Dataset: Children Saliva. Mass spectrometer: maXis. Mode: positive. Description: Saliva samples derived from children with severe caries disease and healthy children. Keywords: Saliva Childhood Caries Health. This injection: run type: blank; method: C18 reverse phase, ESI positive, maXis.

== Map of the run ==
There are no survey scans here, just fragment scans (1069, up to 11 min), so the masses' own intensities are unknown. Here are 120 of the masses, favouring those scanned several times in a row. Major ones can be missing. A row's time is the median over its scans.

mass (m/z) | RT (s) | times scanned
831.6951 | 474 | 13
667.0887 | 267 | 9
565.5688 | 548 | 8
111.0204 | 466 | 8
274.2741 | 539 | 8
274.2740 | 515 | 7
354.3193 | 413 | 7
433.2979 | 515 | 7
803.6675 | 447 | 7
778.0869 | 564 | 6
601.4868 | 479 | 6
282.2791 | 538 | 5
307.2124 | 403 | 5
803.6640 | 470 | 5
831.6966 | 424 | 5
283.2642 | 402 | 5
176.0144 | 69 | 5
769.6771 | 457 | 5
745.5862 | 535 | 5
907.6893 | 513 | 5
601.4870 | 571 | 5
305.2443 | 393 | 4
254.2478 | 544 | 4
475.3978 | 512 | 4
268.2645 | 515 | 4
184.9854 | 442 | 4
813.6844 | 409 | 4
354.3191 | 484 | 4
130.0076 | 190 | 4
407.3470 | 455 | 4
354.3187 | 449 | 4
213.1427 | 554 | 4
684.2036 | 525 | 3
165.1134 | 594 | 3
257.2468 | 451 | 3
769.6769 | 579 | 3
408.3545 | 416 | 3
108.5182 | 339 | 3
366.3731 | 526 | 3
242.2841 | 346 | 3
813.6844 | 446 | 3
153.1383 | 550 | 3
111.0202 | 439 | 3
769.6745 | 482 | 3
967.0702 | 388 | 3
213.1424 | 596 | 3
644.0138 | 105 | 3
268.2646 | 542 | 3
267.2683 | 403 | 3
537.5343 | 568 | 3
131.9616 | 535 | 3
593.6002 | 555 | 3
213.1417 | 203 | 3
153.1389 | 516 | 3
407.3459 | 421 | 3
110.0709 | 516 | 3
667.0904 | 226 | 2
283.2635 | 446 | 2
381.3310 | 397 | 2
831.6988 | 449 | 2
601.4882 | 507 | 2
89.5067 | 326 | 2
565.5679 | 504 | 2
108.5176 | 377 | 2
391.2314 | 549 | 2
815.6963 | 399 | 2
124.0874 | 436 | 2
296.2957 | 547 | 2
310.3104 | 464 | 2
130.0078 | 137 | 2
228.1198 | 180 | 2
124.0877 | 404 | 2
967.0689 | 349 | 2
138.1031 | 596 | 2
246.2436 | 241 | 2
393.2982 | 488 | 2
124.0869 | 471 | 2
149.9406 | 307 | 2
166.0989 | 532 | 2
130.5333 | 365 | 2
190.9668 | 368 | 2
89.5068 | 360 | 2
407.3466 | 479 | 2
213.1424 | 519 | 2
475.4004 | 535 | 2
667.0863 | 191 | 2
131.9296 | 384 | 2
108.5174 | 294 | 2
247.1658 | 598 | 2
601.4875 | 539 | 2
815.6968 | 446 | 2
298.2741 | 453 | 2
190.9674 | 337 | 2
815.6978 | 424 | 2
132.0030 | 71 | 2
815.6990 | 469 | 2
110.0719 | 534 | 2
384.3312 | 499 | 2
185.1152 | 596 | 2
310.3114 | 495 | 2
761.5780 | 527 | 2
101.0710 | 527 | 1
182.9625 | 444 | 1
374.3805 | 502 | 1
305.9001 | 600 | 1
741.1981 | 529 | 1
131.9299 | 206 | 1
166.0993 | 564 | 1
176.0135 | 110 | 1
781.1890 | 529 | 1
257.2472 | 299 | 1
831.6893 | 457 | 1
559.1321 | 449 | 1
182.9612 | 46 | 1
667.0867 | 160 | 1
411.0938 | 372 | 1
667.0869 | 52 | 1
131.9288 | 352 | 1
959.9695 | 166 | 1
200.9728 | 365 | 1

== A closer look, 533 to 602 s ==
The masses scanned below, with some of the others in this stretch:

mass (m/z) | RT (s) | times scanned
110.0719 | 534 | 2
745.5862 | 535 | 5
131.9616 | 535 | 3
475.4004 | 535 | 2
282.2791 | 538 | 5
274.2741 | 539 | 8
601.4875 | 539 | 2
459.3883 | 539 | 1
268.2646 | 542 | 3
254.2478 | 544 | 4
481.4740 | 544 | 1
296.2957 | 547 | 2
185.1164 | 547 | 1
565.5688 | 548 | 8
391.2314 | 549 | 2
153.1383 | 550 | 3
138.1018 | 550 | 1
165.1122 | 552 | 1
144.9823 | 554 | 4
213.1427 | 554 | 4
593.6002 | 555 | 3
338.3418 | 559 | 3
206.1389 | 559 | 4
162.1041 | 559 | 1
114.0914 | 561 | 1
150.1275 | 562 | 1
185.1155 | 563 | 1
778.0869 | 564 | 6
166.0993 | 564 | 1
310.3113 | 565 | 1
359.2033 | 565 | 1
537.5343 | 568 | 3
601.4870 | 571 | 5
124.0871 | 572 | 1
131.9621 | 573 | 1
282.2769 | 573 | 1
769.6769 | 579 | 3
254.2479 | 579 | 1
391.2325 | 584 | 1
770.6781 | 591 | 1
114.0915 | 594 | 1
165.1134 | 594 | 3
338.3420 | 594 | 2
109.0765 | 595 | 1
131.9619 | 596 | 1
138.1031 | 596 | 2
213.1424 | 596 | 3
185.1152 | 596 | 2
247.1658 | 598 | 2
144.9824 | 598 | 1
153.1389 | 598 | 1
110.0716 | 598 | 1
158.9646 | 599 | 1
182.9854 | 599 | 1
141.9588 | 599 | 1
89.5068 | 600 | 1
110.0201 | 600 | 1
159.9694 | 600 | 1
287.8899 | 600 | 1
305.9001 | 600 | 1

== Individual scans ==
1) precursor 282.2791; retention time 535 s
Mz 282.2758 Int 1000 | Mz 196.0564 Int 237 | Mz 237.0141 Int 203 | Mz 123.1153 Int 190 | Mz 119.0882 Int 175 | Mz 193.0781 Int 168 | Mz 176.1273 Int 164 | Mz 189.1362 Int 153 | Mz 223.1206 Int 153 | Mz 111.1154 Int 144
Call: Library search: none. No formula scored well.

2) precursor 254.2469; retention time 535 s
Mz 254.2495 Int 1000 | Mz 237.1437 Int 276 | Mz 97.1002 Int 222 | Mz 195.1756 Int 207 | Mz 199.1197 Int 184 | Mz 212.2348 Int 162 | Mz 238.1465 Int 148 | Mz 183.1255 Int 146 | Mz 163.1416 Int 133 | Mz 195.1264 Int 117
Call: Best ion formula, uncertain: C16H32NO+. A better scan would help confirm this.

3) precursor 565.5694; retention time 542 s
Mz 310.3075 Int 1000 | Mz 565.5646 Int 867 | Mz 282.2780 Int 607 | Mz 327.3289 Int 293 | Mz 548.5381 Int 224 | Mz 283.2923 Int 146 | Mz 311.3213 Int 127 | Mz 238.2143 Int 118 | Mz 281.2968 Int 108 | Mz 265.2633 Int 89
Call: Composition C36H73N2O2+; not identified further. A better scan would help confirm this.

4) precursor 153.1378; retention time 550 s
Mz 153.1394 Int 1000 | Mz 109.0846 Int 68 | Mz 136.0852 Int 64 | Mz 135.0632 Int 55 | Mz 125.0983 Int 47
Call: Best ion formula, uncertain: C9H17N2+. A better scan would help confirm this.

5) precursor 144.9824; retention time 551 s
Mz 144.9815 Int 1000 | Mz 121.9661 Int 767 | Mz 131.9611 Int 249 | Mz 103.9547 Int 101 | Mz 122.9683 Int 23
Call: Probably not a sample metabolite as such: chromium adduct ion, CrC2H7NO3+. A better scan would help confirm this.

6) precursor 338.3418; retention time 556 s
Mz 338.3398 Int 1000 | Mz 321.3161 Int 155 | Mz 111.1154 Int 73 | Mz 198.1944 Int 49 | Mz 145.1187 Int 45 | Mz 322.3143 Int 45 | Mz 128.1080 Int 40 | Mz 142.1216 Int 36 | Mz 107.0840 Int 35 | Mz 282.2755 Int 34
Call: Tentatively the lipid FA 22:1 amide (C22H43NO, [M+H]+).

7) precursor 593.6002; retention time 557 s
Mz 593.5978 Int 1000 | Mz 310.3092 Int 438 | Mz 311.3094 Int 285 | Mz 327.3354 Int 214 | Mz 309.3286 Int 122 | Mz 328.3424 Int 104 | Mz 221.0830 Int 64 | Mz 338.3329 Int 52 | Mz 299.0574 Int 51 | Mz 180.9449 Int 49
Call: [M+H]+ of C38H76N2O2; a weak lead is CCCCCCCCCCCCCCCCCC(=O)NCCNC(=O)CCCCCCCCCCCCCCCCC or something close to it. A better scan would help confirm this.
Peak assignments:
- 310.3092: C20H40NO+
- 327.3354: C20H43N2O+
- 593.5978: precursor

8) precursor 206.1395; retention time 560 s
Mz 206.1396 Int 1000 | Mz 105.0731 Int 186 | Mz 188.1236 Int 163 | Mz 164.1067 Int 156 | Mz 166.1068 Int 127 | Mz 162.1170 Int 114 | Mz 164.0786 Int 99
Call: Best ion formula, uncertain: C9H20NO4+. A better scan would help confirm this.

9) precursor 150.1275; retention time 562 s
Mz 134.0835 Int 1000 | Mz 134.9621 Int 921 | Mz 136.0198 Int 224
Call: Best ion formula, uncertain: C10H16N+.

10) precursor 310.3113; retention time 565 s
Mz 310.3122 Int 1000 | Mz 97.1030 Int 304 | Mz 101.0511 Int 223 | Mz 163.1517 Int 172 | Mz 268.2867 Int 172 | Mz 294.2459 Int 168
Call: Best ion formula, uncertain: C20H40NO+. A better scan would help confirm this. Much of the strong signal is not assigned to this ion.

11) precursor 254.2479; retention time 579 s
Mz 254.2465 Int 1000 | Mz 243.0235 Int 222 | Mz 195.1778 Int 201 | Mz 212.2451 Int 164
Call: Best ion formula, uncertain: C16H32NO+. A better scan would help confirm this.

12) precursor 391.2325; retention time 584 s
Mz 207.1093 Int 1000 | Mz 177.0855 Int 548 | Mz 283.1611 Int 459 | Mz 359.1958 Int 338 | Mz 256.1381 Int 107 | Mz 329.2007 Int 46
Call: Best ion formula, uncertain: C15H31N6O6+. A better scan would help confirm this.
Peak assignments:
- 207.1093: C6H15N4O4+
- 283.1611: C9H23N4O6+

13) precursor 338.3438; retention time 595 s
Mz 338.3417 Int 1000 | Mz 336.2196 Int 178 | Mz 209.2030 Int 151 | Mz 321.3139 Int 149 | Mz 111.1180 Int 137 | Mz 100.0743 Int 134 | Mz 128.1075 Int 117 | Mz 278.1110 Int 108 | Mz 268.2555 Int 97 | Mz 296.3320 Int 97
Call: Best ion formula, uncertain: C22H44NO+. A better scan would help confirm this.

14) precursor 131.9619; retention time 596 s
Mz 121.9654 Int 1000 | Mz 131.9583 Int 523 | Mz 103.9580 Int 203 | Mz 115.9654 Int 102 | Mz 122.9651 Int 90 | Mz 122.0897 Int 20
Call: Reads as inorganic or metal-containing ion. A better scan would help confirm this.

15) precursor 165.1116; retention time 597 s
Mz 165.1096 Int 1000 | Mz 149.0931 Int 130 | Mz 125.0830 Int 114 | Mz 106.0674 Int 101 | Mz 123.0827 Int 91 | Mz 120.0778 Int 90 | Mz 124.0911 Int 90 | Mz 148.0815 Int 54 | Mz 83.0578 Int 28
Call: Best ion formula, uncertain: C6H14N4Na+. This spectrum alone may not be enough to confirm it.

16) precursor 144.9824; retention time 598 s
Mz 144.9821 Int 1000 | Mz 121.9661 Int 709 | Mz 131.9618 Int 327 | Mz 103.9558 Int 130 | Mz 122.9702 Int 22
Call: Reads as inorganic or metal-containing ion.

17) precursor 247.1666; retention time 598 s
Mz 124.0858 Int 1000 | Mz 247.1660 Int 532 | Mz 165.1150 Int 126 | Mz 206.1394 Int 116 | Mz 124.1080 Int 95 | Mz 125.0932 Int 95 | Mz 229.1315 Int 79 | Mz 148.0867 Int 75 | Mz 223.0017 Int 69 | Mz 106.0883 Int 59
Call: Best ion formula, uncertain: C12H19N6+. A better scan would help confirm this.
Peak assignments:
- 124.0858: C6H10N3+
- 148.0867: C8H10N3+
- 206.1394: C10H16N5+
- 247.1660: precursor

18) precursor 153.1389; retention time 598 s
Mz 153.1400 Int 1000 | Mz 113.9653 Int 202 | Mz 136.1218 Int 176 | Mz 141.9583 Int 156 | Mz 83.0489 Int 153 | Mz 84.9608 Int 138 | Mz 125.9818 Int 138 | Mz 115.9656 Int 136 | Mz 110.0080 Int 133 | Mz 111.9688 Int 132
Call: Best ion formula, uncertain: C9H17N2+. A better scan would help confirm this. Much of the strong signal is not assigned to this ion.

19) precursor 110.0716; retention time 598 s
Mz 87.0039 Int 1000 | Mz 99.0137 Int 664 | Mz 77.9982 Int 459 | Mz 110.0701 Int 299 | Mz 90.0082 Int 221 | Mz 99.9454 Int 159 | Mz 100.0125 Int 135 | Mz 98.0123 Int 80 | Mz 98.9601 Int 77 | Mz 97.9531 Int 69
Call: Best ion formula, uncertain: C5H8N3+. A better scan would help confirm this. Much of the strong signal is not assigned to this ion.

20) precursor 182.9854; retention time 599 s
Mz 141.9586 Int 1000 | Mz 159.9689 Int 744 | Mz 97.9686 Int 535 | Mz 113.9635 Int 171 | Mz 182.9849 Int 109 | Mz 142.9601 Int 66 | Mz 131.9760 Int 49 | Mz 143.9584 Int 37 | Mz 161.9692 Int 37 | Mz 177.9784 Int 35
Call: Reads as inorganic or metal-containing ion.

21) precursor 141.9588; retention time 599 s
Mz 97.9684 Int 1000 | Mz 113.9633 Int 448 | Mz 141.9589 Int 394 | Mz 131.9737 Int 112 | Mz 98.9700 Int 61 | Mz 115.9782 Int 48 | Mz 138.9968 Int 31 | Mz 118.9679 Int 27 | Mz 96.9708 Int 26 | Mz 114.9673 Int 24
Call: Reads as inorganic or metal-containing ion.

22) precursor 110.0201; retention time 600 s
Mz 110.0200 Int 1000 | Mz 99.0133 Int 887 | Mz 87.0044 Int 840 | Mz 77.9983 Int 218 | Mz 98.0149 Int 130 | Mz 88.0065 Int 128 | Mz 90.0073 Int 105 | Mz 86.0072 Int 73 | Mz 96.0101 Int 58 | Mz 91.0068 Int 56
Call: Reads as inorganic or metal-containing ion. A better scan would help confirm this.

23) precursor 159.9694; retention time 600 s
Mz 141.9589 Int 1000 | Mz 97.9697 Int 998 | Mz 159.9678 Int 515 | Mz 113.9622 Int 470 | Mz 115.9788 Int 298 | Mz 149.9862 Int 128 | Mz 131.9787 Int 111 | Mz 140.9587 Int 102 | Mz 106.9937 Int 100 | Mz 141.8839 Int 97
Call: Reads as inorganic or metal-containing ion.

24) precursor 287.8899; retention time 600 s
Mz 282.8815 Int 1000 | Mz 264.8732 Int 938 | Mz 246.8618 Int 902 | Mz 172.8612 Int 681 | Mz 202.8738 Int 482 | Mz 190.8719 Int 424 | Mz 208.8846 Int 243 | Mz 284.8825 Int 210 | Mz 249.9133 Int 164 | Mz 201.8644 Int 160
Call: Reads as inorganic or metal-containing ion.

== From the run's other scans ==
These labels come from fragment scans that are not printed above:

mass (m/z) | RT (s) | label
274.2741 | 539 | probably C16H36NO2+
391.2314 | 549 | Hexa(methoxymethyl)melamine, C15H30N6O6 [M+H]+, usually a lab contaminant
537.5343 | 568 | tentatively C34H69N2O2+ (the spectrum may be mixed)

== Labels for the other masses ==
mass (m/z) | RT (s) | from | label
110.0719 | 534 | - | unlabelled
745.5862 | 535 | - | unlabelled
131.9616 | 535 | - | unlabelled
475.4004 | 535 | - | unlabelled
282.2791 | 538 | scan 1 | unlabelled
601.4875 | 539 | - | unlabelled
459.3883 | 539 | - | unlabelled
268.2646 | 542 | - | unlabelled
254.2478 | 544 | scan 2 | tentatively C16H32NO+
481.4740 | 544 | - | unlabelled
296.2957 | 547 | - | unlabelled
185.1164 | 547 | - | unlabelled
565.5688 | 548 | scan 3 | probably C36H73N2O2+
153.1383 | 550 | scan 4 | tentatively C9H17N2+
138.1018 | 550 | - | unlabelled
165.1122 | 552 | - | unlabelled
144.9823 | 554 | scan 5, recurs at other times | probably a chromium adduct ion (perhaps background, or a peak's tail)
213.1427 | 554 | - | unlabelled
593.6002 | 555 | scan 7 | tentatively CCCCCCCCCCCCCCCCCC(=O)NCCNC(=O)CCCCCCCCCCCCCCCCC or an isomer, C38H76N2O2 [M+H]+, usually a lab contaminant
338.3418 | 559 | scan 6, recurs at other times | tentatively FA 22:1 amide, C22H43NO [M+H]+, usually a lab contaminant (perhaps background, or a peak's tail)
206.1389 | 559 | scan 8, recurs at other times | tentatively C9H20NO4+ (perhaps background, or a peak's tail)
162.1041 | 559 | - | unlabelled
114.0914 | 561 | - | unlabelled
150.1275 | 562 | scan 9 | tentatively C10H16N+
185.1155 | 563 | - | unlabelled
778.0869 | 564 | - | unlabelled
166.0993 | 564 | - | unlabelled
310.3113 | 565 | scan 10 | tentatively C20H40NO+ (the spectrum may be mixed)
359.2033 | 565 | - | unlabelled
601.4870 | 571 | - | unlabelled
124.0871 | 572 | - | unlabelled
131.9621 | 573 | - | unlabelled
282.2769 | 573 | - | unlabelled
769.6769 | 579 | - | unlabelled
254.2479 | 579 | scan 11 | tentatively C16H32NO+
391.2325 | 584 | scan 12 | tentatively C15H31N6O6+
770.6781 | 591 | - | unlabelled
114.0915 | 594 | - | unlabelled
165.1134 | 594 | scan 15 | tentatively C6H14N4Na+
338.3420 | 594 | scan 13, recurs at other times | tentatively C22H44NO+ (perhaps background, or a peak's tail)
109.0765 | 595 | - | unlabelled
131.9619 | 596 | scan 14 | probably an inorganic or metal-containing ion
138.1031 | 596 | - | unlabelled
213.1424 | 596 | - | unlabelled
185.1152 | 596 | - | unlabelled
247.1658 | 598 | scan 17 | tentatively C12H19N6+
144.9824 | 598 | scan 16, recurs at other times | probably an inorganic or metal-containing ion (perhaps background, or a peak's tail)
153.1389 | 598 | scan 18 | tentatively C9H17N2+ (the spectrum may be mixed)
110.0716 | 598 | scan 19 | tentatively C5H8N3+ (the spectrum may be mixed)
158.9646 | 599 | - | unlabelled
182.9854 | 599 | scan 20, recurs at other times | probably an inorganic or metal-containing ion (perhaps background, or a peak's tail)
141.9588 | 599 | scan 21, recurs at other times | probably an inorganic or metal-containing ion (perhaps background, or a peak's tail)
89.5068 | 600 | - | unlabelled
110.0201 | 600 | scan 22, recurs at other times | probably an inorganic or metal-containing ion (perhaps background, or a peak's tail)
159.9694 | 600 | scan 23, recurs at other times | probably an inorganic or metal-containing ion (perhaps background, or a peak's tail)
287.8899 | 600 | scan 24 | probably an inorganic or metal-containing ion
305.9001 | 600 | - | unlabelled